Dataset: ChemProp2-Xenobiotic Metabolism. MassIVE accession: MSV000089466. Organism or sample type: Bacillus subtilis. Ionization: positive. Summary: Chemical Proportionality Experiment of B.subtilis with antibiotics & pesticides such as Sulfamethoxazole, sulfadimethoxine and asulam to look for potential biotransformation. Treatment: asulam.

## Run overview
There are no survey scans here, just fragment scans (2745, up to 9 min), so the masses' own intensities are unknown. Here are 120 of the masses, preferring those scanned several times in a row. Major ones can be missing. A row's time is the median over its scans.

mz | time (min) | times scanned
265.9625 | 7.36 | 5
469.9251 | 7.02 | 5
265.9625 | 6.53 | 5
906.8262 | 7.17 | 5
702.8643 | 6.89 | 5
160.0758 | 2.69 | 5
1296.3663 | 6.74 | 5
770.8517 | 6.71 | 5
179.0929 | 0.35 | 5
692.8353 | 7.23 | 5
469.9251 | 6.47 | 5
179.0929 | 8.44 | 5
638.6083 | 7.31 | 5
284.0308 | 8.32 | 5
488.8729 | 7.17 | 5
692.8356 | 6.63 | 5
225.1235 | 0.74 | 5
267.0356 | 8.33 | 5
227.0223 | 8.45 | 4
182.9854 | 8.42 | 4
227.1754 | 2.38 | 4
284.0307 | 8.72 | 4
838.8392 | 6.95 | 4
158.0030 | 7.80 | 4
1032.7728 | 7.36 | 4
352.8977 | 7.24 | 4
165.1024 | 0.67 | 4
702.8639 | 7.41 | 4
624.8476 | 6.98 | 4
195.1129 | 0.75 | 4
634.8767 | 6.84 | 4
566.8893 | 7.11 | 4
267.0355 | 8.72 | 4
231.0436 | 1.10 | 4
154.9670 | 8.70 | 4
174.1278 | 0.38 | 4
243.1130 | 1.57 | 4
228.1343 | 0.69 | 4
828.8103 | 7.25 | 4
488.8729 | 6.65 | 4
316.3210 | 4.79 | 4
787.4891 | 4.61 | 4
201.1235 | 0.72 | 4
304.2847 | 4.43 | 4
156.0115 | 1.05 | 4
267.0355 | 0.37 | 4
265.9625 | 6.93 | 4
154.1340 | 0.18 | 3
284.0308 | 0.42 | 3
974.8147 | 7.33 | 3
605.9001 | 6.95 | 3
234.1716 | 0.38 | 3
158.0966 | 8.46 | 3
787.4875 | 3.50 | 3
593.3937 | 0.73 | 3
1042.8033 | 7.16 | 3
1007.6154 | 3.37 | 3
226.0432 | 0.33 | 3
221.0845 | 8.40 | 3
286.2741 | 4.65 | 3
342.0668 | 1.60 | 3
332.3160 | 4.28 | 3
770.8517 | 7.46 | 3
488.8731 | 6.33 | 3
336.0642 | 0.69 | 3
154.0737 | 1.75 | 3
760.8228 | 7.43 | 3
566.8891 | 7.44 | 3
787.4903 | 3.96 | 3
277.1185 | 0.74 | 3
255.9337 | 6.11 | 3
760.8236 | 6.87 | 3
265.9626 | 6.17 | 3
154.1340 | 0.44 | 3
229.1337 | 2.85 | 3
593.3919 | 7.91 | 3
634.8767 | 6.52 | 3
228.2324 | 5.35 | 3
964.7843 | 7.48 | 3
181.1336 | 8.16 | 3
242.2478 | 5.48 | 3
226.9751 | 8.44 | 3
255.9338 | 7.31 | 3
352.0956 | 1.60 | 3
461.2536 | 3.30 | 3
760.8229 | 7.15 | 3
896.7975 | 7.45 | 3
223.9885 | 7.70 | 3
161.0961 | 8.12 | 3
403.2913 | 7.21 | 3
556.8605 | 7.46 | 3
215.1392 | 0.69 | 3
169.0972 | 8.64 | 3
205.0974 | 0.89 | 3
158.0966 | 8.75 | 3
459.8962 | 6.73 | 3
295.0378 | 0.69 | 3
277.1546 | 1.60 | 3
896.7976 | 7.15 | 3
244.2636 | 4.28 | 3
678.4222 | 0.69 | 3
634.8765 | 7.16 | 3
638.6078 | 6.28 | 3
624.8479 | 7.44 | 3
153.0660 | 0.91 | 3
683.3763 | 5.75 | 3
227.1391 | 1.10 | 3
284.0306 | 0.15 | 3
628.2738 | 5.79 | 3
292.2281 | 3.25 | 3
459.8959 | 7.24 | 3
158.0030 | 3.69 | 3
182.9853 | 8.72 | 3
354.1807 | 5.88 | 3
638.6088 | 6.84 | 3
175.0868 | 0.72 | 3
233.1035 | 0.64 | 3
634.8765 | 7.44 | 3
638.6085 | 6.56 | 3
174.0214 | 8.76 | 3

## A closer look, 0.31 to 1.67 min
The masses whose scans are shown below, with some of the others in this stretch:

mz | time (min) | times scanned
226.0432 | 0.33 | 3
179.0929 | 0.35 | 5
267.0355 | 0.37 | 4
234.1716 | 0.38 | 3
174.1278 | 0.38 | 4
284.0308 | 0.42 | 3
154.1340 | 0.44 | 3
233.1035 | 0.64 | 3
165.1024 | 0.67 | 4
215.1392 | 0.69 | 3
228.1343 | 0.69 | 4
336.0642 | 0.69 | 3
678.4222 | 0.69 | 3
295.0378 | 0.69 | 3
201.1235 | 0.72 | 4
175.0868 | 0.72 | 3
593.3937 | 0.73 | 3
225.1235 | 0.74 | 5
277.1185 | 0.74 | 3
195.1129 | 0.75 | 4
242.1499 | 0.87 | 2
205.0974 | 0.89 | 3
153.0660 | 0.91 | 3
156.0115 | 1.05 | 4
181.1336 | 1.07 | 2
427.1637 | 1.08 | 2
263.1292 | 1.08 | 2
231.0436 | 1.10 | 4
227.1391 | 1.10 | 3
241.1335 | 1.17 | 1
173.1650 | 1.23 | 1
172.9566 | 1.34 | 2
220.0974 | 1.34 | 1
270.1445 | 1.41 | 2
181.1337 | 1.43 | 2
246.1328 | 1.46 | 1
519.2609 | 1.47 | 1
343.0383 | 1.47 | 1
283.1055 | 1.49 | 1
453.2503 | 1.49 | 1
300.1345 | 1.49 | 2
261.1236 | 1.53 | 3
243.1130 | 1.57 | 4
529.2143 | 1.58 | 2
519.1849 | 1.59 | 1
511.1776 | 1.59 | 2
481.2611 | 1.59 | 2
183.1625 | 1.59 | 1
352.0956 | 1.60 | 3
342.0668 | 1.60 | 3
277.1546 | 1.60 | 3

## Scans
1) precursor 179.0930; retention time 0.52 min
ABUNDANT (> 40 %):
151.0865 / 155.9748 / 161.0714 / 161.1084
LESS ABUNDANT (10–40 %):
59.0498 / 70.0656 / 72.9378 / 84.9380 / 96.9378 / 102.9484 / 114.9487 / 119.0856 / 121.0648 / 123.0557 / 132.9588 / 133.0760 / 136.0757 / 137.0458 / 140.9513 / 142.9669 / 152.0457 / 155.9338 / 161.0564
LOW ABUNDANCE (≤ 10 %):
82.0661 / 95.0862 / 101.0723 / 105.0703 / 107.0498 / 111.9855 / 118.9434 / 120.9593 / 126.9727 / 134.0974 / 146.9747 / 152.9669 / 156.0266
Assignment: Mass differences fit C3H6 to 137.0458. The ion is C8H11N4O+. This scan alone may not settle the call.

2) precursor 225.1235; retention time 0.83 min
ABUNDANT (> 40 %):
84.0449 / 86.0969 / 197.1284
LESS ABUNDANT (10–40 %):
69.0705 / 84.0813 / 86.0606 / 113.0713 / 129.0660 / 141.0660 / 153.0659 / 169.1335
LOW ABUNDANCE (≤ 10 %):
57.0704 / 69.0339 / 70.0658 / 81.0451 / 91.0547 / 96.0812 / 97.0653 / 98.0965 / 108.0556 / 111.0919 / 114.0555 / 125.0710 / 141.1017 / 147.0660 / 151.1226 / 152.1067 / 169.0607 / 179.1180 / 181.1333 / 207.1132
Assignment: Mass differences fit CO to 197.1284. The ion is C11H17N2O3+. This scan alone may not settle the call. Estimated probability 0.95.

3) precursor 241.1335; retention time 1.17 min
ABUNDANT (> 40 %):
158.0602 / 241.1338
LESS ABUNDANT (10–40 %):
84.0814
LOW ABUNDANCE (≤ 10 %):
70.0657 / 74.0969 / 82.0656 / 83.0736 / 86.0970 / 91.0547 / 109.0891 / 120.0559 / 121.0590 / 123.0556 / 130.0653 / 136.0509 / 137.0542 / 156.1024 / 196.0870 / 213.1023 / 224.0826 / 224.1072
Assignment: Likely formula C15H16N2O ([M+H]+, ion C15H17N2O+). Estimated probability 0.72.

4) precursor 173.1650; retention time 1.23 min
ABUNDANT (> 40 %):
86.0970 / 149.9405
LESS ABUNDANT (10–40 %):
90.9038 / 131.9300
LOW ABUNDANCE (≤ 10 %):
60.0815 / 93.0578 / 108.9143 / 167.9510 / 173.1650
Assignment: Likely formula C9H20N2O ([M+H]+, ion C9H21N2O+).

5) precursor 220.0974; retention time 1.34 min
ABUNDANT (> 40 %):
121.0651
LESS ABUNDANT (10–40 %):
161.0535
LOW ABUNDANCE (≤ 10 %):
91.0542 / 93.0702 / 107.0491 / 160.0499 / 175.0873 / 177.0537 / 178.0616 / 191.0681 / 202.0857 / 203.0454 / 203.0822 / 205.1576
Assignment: Best ion formula, uncertain: C12H14NO3+. This ion alone may not settle the call. Estimated probability 0.83.

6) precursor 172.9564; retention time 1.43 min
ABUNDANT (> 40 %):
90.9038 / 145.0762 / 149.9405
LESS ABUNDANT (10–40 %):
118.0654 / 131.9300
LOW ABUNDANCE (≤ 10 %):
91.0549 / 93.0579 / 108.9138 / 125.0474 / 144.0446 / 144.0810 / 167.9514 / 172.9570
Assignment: Likely inorganic or metal-containing ion. Estimated probability 0.80.

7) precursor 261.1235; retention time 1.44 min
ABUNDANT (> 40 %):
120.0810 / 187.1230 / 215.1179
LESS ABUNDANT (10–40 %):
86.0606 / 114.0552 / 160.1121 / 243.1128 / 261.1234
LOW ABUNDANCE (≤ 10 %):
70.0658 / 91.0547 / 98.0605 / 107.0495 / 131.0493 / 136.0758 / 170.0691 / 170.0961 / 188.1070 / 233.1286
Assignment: Mass differences fit H2O to 243.1128, CH2O2 to 215.1179, C2H2O3 to 187.1230. [M+H]+ of C14H16N2O3; probably cyclo(-L-Phe-D-6-Hyp), O=C1C(Cc2ccccc2)N=C(O)C2(O)CCCN12 or a near isomer. Estimated probability 0.72.

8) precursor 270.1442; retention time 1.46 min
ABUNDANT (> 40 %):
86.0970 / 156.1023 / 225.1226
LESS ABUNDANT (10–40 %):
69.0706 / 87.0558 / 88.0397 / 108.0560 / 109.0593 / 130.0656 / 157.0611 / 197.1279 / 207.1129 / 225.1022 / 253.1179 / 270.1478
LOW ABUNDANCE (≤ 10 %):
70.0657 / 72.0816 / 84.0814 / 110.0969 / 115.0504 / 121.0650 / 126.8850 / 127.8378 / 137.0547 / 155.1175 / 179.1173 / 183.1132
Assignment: Mass differences fit NH3 to 253.1179, CH3NO to 225.1226. Best ion formula, uncertain: C12H20N3O4+. Estimated probability 0.89.

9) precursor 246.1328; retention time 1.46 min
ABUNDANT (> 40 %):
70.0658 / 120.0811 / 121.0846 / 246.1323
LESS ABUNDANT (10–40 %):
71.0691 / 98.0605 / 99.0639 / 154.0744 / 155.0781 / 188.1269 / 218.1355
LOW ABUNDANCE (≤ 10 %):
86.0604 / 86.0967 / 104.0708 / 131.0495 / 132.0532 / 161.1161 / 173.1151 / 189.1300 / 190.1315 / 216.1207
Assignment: Small ions: 120.0811 C8H10N+, 98.0605 C5H8NO+.

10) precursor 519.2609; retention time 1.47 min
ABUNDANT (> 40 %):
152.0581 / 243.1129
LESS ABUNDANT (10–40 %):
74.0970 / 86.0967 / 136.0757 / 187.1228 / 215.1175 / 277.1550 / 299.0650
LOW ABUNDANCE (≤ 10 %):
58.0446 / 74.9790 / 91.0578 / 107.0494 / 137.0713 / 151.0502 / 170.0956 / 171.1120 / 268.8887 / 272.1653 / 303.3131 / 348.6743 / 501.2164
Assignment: Best ion formula, uncertain: C29H35N4O5+. Estimated probability 0.51.

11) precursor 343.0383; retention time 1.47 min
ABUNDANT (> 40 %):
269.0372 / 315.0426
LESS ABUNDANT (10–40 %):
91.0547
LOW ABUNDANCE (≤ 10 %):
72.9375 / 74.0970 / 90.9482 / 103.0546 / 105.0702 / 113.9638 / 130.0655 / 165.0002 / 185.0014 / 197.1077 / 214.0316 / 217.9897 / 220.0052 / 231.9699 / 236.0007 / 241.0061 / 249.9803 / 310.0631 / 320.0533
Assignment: Mass differences fit CO to 315.0426, C2H2O3 to 269.0372. Small ions: 91.0547 C7H7+.

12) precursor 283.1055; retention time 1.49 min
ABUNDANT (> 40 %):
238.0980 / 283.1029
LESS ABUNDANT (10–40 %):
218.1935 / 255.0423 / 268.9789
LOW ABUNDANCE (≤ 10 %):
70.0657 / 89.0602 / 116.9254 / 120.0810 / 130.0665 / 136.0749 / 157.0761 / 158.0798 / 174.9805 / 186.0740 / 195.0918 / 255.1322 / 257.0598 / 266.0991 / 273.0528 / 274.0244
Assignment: Small ions: 157.0761 C10H9N2+, 120.0810 C8H10N+, 89.0602 C4H9O2+.

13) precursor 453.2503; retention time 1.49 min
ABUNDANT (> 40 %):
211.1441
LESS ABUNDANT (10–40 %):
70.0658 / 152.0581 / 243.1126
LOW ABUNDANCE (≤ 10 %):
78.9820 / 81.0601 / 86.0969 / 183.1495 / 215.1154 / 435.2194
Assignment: Best ion formula, uncertain: C25H33N4O4+. Estimated probability 0.77.

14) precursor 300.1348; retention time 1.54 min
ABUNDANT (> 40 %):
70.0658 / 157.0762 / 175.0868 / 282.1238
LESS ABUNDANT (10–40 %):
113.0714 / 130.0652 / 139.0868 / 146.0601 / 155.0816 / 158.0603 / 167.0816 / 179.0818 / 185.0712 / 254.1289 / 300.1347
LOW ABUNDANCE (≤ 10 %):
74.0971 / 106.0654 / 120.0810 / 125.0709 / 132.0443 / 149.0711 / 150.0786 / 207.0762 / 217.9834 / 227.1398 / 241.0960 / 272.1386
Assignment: Mass differences fit H2O to 282.1238, CH2O2 to 254.1289. Tentatively O=C1C2CC3(O)c4ccccc4NC3N2C(=O)C2CCCN12 or a related isomer (C16H17N3O3, [M+H]+). Estimated probability 0.53.

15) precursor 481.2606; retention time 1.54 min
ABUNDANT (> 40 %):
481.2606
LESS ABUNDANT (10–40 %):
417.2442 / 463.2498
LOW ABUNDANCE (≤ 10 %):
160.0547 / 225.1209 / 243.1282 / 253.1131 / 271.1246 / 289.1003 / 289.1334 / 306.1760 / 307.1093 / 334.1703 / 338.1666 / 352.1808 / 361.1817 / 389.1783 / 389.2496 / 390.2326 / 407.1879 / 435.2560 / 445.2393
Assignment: Mass differences fit H2O to 463.2498, 2 H2O to 445.2393, CH2O2 to 435.2560, CH2O2 + H2O to 417.2442.

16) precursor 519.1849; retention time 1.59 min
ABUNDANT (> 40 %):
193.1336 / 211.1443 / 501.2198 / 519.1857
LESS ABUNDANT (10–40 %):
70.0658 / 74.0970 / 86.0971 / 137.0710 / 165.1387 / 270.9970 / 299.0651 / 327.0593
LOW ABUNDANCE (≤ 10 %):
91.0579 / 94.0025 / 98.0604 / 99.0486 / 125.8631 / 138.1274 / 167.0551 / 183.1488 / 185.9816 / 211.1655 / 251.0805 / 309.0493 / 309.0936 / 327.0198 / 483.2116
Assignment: Small ions: 165.1387 C10H17N2+, 137.0710 C7H9N2O+, 74.0970 C4H12N+.

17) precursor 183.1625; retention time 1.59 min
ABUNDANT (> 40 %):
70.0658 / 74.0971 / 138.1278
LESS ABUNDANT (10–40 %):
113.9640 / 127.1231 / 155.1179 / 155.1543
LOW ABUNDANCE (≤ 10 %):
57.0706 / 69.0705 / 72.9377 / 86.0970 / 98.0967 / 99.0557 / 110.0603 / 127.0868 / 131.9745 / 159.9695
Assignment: Small ions: 138.1278 C9H16N+, 127.1231 C7H15N2+, 86.0970 C5H12N+.

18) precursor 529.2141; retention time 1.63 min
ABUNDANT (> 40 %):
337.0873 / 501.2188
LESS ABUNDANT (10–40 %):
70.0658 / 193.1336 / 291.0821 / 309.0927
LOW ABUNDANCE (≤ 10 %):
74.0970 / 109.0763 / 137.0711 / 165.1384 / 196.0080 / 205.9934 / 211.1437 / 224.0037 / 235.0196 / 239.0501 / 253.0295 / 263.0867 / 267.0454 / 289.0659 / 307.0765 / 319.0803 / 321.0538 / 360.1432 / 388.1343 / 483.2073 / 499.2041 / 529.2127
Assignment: Mass differences fit CO to 501.2188. Small ions: 137.0711 C7H9N2O+.

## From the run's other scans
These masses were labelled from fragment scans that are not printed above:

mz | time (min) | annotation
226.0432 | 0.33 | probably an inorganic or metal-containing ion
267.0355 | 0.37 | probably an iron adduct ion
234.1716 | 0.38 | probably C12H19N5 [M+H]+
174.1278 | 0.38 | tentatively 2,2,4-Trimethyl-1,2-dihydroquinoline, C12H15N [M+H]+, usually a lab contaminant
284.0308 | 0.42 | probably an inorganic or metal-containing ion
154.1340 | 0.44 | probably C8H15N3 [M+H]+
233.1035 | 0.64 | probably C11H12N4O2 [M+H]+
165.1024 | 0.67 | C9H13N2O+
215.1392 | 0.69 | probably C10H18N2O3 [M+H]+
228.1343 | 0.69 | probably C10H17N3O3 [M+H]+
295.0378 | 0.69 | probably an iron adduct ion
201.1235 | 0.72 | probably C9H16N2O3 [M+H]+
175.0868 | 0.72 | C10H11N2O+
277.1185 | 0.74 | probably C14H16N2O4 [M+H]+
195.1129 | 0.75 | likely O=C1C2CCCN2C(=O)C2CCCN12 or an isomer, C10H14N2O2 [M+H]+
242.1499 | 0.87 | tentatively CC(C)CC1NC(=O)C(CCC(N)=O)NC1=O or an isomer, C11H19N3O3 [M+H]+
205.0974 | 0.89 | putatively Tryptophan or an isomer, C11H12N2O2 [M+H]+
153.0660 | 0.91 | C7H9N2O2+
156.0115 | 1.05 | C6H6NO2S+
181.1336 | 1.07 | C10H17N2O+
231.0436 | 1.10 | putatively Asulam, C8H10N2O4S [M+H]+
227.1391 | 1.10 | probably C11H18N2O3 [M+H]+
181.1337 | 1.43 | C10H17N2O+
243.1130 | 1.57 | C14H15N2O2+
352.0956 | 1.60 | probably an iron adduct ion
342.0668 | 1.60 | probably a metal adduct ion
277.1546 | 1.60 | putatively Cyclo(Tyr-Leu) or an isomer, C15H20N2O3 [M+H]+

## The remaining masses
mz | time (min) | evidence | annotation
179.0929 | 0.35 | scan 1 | probably C8H11N4O+
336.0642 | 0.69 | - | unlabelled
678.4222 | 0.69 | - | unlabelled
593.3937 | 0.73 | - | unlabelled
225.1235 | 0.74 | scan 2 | probably C11H17N2O3+
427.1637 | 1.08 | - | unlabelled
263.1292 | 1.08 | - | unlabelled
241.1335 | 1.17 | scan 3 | probably C15H16N2O [M+H]+
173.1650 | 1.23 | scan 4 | probably C9H20N2O [M+H]+
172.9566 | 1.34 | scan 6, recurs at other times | probably an inorganic or metal-containing ion (perhaps background, or a peak's tail)
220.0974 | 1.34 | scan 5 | tentatively C12H14NO3+
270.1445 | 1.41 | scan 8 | tentatively C12H20N3O4+
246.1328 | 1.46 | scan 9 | unlabelled
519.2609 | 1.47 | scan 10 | tentatively C29H35N4O5+
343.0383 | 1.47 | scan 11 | unlabelled
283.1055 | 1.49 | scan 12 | unlabelled
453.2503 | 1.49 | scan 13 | tentatively C25H33N4O4+
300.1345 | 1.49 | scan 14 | tentatively O=C1C2CC3(O)c4ccccc4NC3N2C(=O)C2CCCN12 or an isomer, C16H17N3O3 [M+H]+
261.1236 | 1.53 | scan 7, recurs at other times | likely cyclo(-L-Phe-D-6-Hyp) or an isomer, C14H16N2O3 [M+H]+ (perhaps background, or a peak's tail)
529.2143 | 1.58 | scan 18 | unlabelled
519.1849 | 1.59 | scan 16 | unlabelled
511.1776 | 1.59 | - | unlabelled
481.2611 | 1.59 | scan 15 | unlabelled
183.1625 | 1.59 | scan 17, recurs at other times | unlabelled (perhaps background, or a peak's tail)